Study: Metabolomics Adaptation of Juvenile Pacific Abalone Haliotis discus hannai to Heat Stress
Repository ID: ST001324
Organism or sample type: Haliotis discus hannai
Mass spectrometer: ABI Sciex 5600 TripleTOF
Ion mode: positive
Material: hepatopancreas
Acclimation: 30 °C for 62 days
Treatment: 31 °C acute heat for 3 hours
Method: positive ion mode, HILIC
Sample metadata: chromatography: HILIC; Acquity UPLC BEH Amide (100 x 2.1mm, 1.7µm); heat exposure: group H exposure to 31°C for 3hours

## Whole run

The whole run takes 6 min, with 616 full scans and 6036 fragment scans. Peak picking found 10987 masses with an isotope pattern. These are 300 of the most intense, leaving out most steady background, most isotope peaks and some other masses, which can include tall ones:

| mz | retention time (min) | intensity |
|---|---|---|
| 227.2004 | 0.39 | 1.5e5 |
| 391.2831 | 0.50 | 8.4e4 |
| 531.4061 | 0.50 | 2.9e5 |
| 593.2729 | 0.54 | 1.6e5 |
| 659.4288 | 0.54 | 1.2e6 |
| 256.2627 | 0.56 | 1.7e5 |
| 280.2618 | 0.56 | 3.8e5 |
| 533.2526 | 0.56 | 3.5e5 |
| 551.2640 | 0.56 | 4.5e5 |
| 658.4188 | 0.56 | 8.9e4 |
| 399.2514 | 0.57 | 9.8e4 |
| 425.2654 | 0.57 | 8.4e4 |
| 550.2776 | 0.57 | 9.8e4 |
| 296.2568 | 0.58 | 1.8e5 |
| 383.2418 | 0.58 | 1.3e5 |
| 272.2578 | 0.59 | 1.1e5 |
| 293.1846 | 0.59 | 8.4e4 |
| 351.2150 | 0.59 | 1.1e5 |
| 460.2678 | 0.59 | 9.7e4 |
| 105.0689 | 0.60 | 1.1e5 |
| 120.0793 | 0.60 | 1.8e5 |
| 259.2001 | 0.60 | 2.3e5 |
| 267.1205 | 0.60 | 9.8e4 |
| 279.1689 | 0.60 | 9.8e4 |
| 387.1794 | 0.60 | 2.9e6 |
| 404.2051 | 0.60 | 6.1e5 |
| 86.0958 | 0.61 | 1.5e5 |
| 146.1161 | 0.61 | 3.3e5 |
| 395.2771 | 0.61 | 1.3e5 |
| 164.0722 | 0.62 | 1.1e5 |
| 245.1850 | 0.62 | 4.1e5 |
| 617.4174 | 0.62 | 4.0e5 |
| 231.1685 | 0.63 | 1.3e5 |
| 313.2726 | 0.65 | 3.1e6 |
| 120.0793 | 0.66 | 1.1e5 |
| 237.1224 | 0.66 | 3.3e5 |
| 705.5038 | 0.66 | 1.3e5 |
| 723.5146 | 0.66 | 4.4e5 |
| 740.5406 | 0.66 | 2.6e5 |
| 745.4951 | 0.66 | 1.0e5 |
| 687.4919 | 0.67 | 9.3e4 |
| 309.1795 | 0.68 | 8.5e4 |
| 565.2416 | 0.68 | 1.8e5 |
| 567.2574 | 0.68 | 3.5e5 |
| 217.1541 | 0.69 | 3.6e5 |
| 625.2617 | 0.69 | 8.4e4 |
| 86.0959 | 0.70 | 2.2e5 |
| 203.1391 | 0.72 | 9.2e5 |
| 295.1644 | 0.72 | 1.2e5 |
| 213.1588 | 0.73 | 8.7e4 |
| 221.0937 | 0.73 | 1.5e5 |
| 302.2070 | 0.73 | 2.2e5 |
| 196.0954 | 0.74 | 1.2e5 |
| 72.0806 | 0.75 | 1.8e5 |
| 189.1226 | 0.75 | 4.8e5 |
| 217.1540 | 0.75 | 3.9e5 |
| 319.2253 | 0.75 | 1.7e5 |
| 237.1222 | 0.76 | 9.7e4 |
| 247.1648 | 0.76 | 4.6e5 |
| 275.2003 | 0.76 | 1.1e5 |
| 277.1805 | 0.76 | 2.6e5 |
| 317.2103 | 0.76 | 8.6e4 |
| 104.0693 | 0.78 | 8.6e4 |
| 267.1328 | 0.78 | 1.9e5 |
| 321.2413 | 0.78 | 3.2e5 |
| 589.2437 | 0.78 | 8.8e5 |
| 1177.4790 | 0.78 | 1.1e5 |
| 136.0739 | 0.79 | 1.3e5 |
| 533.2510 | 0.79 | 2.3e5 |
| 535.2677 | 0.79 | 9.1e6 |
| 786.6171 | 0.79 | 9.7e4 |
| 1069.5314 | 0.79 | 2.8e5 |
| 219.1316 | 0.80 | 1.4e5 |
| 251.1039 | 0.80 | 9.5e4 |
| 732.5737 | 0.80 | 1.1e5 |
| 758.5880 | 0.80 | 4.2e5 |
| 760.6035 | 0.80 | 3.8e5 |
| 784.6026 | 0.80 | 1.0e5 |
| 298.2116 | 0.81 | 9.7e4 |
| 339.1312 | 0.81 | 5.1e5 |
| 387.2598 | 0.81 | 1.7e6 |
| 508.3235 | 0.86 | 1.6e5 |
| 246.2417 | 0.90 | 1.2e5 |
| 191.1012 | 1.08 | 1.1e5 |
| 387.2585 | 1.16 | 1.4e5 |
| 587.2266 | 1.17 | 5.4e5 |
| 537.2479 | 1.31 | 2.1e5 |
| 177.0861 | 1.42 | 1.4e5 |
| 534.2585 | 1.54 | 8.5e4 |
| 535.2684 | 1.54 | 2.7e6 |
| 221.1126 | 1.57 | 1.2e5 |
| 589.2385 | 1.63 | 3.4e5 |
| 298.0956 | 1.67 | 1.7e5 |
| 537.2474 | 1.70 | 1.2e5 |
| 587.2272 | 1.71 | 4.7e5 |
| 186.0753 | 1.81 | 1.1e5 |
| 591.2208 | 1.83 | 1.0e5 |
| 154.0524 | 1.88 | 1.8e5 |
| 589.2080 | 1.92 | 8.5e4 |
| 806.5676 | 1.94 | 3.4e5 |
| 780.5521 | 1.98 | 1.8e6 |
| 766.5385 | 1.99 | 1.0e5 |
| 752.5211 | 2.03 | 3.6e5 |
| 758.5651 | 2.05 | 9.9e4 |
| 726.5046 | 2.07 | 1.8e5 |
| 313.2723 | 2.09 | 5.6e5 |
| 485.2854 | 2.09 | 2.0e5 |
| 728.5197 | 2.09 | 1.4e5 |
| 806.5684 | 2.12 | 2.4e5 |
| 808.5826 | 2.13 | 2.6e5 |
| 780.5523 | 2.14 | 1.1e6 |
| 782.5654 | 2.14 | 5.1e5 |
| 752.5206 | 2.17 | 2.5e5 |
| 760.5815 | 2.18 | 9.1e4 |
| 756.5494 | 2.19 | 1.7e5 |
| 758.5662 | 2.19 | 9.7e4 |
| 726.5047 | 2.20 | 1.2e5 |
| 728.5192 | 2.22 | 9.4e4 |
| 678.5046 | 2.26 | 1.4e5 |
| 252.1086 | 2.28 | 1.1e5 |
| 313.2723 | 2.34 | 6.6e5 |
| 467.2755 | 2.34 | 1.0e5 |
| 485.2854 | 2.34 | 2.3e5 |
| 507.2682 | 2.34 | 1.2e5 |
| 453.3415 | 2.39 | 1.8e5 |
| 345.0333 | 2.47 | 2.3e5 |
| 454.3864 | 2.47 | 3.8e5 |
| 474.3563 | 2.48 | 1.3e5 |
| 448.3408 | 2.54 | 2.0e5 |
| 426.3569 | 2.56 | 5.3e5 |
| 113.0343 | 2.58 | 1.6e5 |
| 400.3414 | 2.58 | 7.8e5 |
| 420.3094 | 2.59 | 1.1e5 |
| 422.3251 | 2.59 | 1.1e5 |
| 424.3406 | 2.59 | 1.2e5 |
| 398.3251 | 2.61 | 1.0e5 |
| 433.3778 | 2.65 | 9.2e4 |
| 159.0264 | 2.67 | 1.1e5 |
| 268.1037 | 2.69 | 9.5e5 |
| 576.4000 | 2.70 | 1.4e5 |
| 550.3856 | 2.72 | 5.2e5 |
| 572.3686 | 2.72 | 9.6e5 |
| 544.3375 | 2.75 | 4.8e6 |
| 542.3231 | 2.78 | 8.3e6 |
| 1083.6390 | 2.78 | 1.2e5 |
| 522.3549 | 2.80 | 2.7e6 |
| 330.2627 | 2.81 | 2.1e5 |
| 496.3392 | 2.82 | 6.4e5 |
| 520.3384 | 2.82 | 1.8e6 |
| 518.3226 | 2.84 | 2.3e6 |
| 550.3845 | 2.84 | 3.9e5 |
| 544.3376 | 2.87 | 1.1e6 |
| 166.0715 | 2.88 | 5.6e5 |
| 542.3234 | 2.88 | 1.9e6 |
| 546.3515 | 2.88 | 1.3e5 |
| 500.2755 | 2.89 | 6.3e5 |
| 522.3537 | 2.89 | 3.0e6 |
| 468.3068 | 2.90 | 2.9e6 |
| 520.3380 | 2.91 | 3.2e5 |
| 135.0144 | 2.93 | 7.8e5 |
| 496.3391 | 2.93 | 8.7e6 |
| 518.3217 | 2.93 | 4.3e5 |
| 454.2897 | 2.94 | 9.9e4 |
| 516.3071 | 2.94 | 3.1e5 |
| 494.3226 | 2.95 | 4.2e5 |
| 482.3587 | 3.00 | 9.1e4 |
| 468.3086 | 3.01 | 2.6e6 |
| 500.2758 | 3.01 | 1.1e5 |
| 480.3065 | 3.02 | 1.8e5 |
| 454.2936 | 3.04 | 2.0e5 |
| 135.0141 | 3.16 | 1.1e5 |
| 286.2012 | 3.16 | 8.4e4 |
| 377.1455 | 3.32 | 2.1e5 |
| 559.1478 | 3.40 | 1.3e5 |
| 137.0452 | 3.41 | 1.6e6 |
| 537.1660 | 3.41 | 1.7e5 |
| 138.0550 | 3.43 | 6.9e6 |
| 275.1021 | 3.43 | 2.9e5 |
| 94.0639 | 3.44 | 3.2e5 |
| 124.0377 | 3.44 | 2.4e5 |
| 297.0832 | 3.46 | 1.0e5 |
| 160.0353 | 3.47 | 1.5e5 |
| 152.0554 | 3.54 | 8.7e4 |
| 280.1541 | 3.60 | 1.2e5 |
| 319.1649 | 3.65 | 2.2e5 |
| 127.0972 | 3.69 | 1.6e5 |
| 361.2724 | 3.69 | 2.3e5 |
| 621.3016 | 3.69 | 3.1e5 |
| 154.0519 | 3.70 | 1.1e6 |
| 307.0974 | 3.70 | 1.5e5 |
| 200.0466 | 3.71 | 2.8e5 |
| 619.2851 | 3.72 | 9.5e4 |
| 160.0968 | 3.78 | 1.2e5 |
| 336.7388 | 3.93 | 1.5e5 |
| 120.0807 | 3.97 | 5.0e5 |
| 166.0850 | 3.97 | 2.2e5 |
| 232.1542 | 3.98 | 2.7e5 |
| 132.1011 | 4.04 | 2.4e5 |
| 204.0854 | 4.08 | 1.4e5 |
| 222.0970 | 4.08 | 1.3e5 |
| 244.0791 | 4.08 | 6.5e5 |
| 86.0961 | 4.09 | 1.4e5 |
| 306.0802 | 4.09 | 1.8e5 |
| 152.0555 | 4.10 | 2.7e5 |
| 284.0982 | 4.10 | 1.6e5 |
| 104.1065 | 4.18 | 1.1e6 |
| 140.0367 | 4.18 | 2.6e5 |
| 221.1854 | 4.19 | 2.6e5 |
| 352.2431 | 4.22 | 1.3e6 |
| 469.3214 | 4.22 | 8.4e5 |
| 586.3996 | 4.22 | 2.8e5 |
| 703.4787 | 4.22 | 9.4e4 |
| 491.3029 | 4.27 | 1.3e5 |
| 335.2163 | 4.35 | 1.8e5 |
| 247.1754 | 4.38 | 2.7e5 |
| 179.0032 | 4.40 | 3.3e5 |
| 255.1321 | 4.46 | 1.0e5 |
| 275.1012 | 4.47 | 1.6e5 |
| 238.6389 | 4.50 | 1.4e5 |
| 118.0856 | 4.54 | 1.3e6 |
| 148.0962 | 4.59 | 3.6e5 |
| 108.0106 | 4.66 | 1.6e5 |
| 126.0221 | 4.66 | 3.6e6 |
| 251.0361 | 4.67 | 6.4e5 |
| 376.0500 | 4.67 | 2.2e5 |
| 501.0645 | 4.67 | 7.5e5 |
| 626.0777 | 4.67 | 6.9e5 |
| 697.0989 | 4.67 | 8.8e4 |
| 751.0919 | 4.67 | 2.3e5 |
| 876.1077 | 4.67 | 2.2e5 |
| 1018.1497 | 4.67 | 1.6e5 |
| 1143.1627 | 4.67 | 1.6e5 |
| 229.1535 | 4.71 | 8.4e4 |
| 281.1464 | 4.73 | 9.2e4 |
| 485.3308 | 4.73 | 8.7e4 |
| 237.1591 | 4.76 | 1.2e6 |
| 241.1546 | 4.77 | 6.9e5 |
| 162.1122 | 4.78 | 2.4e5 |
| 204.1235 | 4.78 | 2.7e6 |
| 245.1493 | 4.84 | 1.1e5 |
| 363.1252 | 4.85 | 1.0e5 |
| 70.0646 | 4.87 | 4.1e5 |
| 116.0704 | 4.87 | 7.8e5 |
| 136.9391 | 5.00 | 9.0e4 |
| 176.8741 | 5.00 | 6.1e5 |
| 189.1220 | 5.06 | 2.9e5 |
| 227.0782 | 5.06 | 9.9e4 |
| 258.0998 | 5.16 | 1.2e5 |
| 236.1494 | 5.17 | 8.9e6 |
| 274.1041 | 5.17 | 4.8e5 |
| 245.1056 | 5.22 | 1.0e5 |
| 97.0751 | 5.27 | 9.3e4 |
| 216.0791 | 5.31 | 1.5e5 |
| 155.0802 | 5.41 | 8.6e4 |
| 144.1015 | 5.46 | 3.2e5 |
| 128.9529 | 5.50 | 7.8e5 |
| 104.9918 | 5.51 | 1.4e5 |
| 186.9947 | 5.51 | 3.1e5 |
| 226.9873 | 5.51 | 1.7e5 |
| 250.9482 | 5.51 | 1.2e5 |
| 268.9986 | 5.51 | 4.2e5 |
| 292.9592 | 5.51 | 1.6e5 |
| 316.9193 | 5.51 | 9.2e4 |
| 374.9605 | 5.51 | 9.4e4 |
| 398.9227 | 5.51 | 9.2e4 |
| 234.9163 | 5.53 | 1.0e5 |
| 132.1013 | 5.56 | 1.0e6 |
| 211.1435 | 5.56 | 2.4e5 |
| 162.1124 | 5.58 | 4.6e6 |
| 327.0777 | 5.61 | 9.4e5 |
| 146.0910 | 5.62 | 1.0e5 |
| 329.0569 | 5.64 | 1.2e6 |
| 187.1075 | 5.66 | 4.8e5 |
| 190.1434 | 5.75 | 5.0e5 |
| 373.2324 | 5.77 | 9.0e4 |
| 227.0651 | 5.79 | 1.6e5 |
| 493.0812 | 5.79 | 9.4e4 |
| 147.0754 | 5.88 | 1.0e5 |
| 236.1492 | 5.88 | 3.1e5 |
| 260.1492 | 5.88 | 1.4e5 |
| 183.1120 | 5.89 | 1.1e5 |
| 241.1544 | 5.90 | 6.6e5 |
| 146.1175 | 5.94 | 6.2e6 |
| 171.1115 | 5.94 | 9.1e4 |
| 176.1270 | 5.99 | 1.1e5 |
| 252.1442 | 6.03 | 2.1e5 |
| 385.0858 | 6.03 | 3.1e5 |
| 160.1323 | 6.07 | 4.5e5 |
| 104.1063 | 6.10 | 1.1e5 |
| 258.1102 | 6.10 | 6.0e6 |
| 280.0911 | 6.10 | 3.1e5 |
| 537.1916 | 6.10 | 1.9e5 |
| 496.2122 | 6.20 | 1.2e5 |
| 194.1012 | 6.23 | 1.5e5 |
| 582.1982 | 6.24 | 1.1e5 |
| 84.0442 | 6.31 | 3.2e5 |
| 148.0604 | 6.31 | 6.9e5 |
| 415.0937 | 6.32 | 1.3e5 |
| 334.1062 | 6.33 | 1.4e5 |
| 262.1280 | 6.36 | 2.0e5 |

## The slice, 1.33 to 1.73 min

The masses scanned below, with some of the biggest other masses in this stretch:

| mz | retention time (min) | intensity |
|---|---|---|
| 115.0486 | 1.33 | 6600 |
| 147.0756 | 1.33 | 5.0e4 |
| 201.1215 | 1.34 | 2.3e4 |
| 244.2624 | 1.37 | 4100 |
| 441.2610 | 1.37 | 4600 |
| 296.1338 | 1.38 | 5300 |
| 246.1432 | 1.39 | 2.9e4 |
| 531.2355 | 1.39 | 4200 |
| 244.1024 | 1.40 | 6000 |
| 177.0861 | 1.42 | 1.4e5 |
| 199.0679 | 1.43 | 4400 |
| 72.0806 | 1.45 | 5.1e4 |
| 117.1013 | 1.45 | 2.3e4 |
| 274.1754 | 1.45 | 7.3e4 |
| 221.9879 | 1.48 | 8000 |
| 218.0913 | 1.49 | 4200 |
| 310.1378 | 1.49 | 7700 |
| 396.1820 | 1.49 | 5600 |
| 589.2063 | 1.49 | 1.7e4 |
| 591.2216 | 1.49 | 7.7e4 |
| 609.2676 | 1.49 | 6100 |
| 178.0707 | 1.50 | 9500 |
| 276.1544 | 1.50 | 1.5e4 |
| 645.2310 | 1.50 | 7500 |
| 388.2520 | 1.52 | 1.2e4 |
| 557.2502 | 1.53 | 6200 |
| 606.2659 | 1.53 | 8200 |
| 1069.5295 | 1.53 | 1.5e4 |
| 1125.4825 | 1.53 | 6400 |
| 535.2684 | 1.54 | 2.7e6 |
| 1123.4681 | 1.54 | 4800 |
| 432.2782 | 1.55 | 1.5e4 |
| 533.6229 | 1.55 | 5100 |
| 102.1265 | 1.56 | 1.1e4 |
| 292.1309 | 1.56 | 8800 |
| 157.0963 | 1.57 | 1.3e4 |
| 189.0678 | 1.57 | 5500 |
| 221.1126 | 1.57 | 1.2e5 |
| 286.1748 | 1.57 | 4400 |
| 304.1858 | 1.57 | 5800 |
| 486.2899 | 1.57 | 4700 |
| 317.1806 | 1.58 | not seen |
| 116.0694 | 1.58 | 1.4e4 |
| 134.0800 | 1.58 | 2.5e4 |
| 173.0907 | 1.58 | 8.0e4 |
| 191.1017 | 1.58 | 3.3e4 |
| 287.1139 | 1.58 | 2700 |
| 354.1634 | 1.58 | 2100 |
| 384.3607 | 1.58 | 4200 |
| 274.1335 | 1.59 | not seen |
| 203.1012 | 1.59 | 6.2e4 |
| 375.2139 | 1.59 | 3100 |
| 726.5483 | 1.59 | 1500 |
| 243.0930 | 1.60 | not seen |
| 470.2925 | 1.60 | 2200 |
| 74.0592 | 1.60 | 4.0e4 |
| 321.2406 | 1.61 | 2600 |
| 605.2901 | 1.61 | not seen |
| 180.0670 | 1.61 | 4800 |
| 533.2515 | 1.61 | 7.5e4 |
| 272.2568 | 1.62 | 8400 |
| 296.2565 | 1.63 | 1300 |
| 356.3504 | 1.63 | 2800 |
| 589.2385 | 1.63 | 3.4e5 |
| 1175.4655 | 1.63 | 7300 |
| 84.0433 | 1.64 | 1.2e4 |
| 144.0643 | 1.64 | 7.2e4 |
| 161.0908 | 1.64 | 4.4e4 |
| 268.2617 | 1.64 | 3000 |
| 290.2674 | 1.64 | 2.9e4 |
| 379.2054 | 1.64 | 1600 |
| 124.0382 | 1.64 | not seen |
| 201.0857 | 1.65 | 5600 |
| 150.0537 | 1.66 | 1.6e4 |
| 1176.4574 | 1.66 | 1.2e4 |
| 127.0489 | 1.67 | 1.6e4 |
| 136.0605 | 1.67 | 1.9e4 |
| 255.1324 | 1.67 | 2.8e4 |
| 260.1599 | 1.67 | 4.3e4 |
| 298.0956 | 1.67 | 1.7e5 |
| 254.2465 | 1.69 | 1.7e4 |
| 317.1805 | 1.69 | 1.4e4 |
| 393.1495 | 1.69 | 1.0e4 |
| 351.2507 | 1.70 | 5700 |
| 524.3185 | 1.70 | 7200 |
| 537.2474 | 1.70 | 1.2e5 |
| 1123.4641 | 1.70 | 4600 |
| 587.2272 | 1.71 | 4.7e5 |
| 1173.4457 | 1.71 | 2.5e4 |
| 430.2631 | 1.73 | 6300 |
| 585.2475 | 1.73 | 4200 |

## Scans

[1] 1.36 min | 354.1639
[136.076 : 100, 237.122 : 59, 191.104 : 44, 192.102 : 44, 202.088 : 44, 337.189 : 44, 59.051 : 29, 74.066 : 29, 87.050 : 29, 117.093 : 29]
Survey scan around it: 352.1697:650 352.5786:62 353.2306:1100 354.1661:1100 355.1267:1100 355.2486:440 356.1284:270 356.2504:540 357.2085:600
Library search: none. No formula scored well. Small ions: 117.093 C6H13O2+, 59.051 C3H7O+.

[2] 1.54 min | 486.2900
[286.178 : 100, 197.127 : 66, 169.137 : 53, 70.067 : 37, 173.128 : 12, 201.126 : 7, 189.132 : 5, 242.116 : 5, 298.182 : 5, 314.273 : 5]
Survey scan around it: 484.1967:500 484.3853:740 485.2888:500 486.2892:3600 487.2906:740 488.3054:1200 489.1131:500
Likely formula C22H39N5O7 ([M+H]+, ion C22H40N5O7+).
Peak assignments:
  314.273 C18H36NO3+
  298.182 C19H24NO2+
  286.178 C13H24N3O4+
  242.116 C10H16N3O4+
  201.126 C9H17N2O3+
  197.127 C5H17N4O4+
  70.067 C4H8N+
Candidates for C22H39N5O7 [M+H]+, with the chance of each:
  CC(NC(=O)C(NC(=O)C1CCCN1C(=O)C(NC(=O)C(N)C(C)O)C(C)C)C(C)C)C(=O)O (in silico): 11%
  other: 89%

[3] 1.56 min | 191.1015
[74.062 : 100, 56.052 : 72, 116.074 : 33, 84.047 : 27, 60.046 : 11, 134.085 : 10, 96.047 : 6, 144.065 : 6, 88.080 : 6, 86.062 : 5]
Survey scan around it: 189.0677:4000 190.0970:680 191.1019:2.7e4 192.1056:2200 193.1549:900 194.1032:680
Tentative composition C7H15N2O4+. A better scan would help confirm this. Much of the strong signal is not assigned to this ion.

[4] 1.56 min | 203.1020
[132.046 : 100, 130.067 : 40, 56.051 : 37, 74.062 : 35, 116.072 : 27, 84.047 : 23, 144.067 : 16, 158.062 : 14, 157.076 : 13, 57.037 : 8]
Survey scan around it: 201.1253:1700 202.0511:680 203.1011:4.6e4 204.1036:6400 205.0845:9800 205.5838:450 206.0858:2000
Likely formula C8H16N2O5 ([M+H-H2O]+, ion C8H15N2O4+). Likely class: Carboxylic acids and derivatives. Another ion of the same compound would help confirm this.
Peak assignments:
  144.067 C6H10NO3+
  132.046 C8H6NO+
  116.072 C5H10NO2+
  56.051 C3H6N+

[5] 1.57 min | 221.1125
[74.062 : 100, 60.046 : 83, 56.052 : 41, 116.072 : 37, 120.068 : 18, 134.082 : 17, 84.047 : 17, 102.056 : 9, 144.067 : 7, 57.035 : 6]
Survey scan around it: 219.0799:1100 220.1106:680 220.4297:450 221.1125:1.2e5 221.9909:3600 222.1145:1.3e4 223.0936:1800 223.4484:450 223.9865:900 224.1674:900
Likely formula C8H16N2O5 ([M+H]+, ion C8H17N2O5+). Much of the strong signal is not assigned to this ion.

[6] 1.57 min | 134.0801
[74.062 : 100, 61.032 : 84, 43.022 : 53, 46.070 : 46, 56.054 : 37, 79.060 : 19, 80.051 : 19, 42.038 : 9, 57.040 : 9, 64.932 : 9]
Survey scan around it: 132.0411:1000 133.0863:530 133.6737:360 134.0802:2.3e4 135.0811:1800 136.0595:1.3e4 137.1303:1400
Tentative composition C5H12NO3+. Possibly formed in the source. Much of the strong signal is not assigned to this ion.

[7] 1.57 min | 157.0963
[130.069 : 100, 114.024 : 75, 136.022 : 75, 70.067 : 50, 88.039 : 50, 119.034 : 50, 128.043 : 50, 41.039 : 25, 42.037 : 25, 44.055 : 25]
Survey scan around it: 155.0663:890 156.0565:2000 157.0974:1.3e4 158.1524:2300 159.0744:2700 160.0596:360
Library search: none. No formula scored well. Small ions: 88.039 C3H6NO2+, 41.039 C3H5+.

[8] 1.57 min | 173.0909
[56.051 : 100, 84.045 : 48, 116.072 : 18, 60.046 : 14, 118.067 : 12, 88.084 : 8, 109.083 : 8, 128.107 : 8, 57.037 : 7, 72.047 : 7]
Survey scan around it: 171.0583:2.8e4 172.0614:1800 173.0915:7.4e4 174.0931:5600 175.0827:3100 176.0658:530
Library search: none. Candidate ion formulas, none certain: C7H13N2O3+ 0.28.

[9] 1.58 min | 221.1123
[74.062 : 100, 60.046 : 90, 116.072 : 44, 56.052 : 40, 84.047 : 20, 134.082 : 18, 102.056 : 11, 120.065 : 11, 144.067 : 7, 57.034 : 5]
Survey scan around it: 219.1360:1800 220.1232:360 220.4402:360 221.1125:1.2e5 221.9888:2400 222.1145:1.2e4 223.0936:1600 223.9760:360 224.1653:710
Likely formula C8H16N2O5 ([M+H]+, ion C8H17N2O5+). Much of the strong signal is not assigned to this ion.

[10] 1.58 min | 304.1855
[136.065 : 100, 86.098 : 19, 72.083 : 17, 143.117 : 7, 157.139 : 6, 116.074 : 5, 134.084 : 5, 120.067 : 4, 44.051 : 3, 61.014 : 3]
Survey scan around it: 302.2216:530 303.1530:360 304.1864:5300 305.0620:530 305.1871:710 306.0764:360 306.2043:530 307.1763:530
Tentative composition C13H26N3O5+. This spectrum alone may not be enough to confirm it.
Peak assignments:
  134.084 C5H12NO3+
  120.067 C4H10NO3+
  86.098 C5H12N+
  72.083 C4H10N+

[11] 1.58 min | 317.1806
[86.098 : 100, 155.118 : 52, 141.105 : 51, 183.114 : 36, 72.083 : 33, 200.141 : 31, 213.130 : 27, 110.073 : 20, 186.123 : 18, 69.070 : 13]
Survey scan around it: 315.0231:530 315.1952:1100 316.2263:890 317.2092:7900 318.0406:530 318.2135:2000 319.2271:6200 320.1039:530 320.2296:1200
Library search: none. No formula scored well. Small ions: 86.098 C5H12N+, 72.083 C4H10N+, 69.070 C5H9+. Often a marker: 86.098 (leucine or isoleucine immonium); isomers are possible.

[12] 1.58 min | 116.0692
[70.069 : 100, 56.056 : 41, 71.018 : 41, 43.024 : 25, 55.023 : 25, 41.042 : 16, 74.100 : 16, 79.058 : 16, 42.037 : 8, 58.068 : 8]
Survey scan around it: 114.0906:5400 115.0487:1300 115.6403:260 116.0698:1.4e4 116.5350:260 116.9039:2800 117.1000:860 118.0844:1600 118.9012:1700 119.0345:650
Tentative composition C5H10NO2+. Possibly formed in the source. Much of the strong signal is not assigned to this ion.

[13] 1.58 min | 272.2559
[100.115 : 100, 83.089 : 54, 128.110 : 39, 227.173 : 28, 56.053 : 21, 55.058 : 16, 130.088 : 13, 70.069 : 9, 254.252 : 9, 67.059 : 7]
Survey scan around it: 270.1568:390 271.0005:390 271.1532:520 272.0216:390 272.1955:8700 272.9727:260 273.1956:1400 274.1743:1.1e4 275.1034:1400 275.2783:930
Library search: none. No formula scored well.

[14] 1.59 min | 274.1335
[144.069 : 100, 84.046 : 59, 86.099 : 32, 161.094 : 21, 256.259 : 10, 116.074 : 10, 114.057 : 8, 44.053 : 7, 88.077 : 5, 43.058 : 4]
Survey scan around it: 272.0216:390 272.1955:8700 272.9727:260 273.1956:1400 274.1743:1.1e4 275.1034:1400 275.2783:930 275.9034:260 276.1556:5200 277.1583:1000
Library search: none. No formula scored well. Small ions: 114.057 C5H8NO2+, 88.077 C4H10NO+, 86.099 C5H12N+, 84.046 C4H6NO+. Often a marker: 86.099 (leucine or isoleucine immonium), 84.046 (glutamate or glutamine fragment); isomers are possible.

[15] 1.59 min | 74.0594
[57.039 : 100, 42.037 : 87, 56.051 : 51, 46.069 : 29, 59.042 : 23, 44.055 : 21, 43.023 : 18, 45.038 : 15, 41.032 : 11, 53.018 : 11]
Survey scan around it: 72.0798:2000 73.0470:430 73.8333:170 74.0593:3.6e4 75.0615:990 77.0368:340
Likely formula C3H7NO ([M+H]+, ion C3H8NO+). Much of the strong signal is not assigned to this ion.

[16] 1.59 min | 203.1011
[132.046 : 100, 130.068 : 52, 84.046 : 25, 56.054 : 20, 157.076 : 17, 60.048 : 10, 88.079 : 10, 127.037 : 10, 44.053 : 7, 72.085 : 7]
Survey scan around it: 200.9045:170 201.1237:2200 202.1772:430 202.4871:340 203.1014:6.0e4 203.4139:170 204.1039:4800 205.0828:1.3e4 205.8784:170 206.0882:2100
Likely formula C8H16N2O5 ([M+H-H2O]+, ion C8H15N2O4+). Likely class: Carboxylic acids and derivatives. Another ion of the same compound would help confirm this.
Peak assignments:
  132.046 C8H6NO+
  84.046 C4H6NO+

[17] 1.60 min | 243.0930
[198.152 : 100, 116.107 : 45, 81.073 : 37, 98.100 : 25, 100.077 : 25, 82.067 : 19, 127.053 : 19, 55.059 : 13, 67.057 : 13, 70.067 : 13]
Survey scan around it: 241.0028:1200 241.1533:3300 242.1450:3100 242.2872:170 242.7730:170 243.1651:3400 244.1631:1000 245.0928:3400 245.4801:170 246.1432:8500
Tentative composition C8H16N2NaO5+. Another ion of the same compound would help confirm this. Much of the strong signal is not assigned to this ion.

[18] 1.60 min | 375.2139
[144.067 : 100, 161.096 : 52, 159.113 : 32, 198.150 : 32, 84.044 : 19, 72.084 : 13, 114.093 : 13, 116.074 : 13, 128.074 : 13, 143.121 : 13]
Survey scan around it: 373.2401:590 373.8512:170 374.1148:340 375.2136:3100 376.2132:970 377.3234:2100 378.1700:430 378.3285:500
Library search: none. No formula scored well. Small ions: 144.067 C6H10NO3+, 143.121 C7H15N2O+.

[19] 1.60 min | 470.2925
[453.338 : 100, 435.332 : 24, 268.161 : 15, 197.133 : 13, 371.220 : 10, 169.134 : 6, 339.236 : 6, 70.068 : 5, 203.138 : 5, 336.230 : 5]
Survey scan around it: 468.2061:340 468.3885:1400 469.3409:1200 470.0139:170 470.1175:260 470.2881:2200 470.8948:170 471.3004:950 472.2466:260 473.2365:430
Tentative composition C22H40N5O6+. Much of the strong signal is not assigned to this ion.

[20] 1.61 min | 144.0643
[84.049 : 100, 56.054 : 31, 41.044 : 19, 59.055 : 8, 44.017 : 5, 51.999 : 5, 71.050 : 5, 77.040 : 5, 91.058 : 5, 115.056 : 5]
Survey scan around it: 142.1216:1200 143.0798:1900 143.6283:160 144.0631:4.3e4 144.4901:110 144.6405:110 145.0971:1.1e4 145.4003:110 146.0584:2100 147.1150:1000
Tentative composition C6H10NO3+. This spectrum alone may not be enough to confirm it. Much of the strong signal is not assigned to this ion.

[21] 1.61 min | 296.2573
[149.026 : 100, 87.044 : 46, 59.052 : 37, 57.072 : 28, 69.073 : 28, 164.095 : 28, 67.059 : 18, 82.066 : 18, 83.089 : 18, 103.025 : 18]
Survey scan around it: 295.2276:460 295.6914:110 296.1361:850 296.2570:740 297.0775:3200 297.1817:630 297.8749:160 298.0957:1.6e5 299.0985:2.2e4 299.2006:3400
Tentative composition C18H34NO2+. Much of the strong signal is not assigned to this ion. The spectrum may be mixed.

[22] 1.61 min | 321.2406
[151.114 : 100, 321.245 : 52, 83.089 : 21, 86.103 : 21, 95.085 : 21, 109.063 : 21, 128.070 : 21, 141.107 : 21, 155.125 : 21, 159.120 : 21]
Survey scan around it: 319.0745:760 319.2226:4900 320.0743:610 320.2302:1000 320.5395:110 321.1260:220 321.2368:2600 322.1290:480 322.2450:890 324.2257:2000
Tentative composition C20H33O3+. Much of the strong signal is not assigned to this ion.

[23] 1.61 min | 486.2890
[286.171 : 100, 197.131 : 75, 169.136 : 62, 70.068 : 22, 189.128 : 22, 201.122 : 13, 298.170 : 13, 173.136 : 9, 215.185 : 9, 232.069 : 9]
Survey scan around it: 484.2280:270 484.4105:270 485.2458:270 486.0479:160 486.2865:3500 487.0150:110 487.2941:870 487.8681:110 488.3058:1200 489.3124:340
Tentative composition C22H40N5O7+. A better scan would help confirm this.
Peak assignments:
  232.069 C6H10N5O5+
  197.131 C10H17N2O2+
  189.128 C13H17O+
  169.136 C9H17N2O+

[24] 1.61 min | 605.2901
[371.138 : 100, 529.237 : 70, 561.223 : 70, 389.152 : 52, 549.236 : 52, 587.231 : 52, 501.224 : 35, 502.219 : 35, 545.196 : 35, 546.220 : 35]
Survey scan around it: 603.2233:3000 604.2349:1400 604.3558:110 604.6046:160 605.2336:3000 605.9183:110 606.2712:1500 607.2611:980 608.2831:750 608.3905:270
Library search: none. No formula scored well. Neutral losses: C4H8 to 549.236, C3H9N to 546.220.

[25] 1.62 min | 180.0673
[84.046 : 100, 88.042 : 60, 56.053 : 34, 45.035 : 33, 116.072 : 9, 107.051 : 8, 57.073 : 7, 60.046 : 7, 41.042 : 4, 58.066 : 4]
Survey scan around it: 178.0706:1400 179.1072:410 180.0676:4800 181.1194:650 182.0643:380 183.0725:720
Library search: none. No formula scored well. Small ions: 116.072 C5H10NO2+, 84.046 C4H6NO+, 60.046 C2H6NO+. Often a marker: 84.046 (glutamate or glutamine fragment); isomers are possible.

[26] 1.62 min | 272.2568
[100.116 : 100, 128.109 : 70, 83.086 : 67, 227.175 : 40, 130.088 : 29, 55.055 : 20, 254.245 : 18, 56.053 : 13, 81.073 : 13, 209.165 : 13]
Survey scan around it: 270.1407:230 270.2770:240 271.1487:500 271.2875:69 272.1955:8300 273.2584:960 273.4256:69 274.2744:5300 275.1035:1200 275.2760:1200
Likely formula C16H33NO2 ([M+H]+, ion C16H34NO2+).

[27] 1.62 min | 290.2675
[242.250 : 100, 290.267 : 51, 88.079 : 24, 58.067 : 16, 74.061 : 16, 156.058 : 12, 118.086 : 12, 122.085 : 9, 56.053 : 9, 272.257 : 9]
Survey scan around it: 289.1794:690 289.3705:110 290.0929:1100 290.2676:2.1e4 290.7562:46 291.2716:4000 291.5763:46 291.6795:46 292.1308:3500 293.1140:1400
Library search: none. Candidate ion formulas, none certain: C16H36NO3+ 0.67. Assuming C16H36NO3+: assigned ions: 242.250 C15H32NO+, 118.086 C5H12NO2+, 74.061 C3H8NO+.

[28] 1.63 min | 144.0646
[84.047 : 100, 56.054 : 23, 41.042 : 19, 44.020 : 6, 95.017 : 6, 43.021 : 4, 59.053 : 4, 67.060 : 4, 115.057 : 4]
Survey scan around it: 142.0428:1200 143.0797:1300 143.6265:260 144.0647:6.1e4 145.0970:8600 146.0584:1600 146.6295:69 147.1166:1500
Tentative composition C6H10NO3+. This spectrum alone may not be enough to confirm it. Much of the strong signal is not assigned to this ion.

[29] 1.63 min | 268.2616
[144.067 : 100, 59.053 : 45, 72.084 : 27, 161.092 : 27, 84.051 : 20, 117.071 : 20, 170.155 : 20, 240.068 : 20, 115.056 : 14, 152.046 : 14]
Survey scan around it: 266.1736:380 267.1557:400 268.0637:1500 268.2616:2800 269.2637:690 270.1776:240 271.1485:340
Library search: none. No formula scored well.

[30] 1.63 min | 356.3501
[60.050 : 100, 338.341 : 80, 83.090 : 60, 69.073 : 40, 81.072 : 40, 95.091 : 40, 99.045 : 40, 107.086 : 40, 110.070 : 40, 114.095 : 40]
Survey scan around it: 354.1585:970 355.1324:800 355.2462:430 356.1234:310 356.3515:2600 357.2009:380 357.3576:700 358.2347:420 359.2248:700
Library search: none. No formula scored well. Neutral losses: H2O to 338.341. Small ions: 81.072 C6H9+.

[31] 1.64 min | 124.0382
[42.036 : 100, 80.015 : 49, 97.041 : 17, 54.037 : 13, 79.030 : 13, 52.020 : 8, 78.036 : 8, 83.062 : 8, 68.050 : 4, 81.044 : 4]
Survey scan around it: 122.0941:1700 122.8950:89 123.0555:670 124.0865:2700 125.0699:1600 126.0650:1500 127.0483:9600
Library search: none. No formula scored well. Small ions: 80.015 C4H2NO+.

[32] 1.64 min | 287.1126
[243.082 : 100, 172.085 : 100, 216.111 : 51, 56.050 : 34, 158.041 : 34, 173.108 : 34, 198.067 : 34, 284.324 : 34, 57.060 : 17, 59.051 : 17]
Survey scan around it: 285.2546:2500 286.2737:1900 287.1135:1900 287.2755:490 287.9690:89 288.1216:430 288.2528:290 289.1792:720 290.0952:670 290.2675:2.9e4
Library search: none. No formula scored well. Small ions: 59.051 C3H7O+, 56.050 C3H6N+.

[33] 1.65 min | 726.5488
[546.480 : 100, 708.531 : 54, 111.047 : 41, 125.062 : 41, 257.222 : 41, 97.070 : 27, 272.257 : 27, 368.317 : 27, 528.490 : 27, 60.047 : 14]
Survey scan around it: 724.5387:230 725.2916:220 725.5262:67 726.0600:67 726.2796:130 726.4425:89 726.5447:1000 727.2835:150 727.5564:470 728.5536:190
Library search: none. No formula scored well. Small ions: 125.062 C7H9O2+.

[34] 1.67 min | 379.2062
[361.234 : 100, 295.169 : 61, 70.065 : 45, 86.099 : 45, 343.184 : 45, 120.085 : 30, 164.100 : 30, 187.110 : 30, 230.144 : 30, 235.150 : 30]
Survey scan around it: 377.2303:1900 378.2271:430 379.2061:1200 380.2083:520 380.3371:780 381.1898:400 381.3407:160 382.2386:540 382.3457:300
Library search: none. No formula scored well. Small ions: 86.099 C5H12N+, 70.065 C4H8N+. Often a marker: 86.099 (leucine or isoleucine immonium), 70.065 (proline immonium); isomers are possible.

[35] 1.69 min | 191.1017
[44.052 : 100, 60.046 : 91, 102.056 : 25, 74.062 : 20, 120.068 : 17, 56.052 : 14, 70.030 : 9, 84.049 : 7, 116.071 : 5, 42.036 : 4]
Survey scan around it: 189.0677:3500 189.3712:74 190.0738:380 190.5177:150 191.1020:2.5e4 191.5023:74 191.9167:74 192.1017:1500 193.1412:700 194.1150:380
Likely formula C7H14N2O4 ([M+H]+, ion C7H15N2O4+). Much of the strong signal is not assigned to this ion.

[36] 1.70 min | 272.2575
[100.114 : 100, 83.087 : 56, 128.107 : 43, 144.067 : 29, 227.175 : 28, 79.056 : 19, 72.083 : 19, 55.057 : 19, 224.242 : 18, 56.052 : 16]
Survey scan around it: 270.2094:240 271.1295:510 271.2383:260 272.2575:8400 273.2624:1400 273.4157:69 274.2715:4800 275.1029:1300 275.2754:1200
Likely formula C16H33NO2 ([M+H]+, ion C16H34NO2+).
Peak assignments:
  128.107 C7H14NO+
  100.114 C6H14N+
  83.087 C6H11+
  79.056 C6H7+
  72.083 C4H10N+

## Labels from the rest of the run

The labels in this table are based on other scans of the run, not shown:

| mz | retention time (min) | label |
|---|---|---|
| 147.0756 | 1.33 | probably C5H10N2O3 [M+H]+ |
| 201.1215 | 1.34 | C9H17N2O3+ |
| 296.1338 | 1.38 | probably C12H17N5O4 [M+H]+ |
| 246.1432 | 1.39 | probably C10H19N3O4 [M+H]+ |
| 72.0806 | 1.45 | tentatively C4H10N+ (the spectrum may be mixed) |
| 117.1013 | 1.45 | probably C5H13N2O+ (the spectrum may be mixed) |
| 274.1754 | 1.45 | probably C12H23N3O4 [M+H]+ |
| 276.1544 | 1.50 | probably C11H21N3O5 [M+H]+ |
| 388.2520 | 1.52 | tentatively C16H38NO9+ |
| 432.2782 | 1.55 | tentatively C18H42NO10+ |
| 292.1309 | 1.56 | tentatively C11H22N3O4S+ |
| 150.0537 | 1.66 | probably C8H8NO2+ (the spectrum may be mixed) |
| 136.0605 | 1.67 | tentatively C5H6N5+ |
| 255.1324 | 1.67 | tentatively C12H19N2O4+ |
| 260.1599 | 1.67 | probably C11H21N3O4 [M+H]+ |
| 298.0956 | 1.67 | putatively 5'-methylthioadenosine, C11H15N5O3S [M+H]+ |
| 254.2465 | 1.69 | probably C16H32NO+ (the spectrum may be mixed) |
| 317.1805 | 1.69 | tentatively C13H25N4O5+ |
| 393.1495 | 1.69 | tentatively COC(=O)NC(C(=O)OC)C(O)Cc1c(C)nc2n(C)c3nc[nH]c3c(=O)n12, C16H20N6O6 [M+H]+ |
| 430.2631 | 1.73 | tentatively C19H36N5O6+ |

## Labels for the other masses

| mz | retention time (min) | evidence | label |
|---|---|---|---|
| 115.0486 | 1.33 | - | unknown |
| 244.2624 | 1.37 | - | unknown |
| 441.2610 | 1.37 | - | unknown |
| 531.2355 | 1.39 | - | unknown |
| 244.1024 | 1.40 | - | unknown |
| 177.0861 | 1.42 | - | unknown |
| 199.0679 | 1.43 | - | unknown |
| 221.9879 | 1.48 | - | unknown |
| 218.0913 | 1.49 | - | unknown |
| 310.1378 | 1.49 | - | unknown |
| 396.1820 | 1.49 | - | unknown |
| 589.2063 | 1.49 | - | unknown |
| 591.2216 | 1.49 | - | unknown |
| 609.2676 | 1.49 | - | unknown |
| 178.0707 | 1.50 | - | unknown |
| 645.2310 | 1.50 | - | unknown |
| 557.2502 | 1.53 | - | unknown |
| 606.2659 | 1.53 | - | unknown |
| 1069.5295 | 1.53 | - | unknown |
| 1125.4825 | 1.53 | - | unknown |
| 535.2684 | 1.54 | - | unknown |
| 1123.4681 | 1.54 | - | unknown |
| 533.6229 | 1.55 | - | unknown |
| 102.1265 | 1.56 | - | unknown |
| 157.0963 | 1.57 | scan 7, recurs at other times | unknown (perhaps background, or a peak's tail) |
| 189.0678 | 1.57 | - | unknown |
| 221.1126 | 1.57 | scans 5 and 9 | probably C8H16N2O5 [M+H]+ (the spectrum may be mixed) |
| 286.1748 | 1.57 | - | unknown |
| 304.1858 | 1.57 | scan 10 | tentatively C13H26N3O5+ |
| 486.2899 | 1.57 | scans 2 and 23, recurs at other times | probably C22H39N5O7 [M+H]+ (perhaps background, or a peak's tail) |
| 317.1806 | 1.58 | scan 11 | unknown |
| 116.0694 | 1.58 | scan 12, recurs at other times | tentatively C5H10NO2+ (the spectrum may be mixed) (perhaps background, or a peak's tail) |
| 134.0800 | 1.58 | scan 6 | tentatively C5H12NO3+ (the spectrum may be mixed) |
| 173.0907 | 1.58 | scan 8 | unknown |
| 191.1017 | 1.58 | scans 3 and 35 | probably C7H14N2O4 [M+H]+ (the spectrum may be mixed) |
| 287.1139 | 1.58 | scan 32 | unknown |
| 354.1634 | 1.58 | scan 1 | unknown |
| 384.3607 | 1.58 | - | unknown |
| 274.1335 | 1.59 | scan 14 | unknown |
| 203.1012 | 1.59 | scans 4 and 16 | probably C8H16N2O5 [M+H-H2O]+ |
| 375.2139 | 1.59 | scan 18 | unknown |
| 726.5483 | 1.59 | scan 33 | unknown |
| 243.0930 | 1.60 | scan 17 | tentatively C8H16N2NaO5+ (the spectrum may be mixed) (not in the survey scan, so doubtful) |
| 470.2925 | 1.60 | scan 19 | tentatively C22H40N5O6+ (the spectrum may be mixed) |
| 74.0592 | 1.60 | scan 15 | probably C3H7NO [M+H]+ (the spectrum may be mixed) |
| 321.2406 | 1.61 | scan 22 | tentatively C20H33O3+ (the spectrum may be mixed) |
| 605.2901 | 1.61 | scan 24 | unknown |
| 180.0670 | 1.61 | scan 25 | unknown |
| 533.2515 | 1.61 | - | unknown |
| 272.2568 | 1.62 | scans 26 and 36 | probably C16H33NO2 [M+H]+ |
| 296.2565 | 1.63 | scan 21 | tentatively C18H34NO2+ (the spectrum may be mixed) |
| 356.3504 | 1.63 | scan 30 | unknown |
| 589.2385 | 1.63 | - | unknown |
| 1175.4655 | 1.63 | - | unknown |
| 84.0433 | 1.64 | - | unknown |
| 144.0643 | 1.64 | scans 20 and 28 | tentatively C6H10NO3+ (the spectrum may be mixed) |
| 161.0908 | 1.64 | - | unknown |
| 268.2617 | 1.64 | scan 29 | unknown |
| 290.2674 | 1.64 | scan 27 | unknown |
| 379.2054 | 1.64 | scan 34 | unknown |
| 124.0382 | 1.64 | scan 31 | unknown |
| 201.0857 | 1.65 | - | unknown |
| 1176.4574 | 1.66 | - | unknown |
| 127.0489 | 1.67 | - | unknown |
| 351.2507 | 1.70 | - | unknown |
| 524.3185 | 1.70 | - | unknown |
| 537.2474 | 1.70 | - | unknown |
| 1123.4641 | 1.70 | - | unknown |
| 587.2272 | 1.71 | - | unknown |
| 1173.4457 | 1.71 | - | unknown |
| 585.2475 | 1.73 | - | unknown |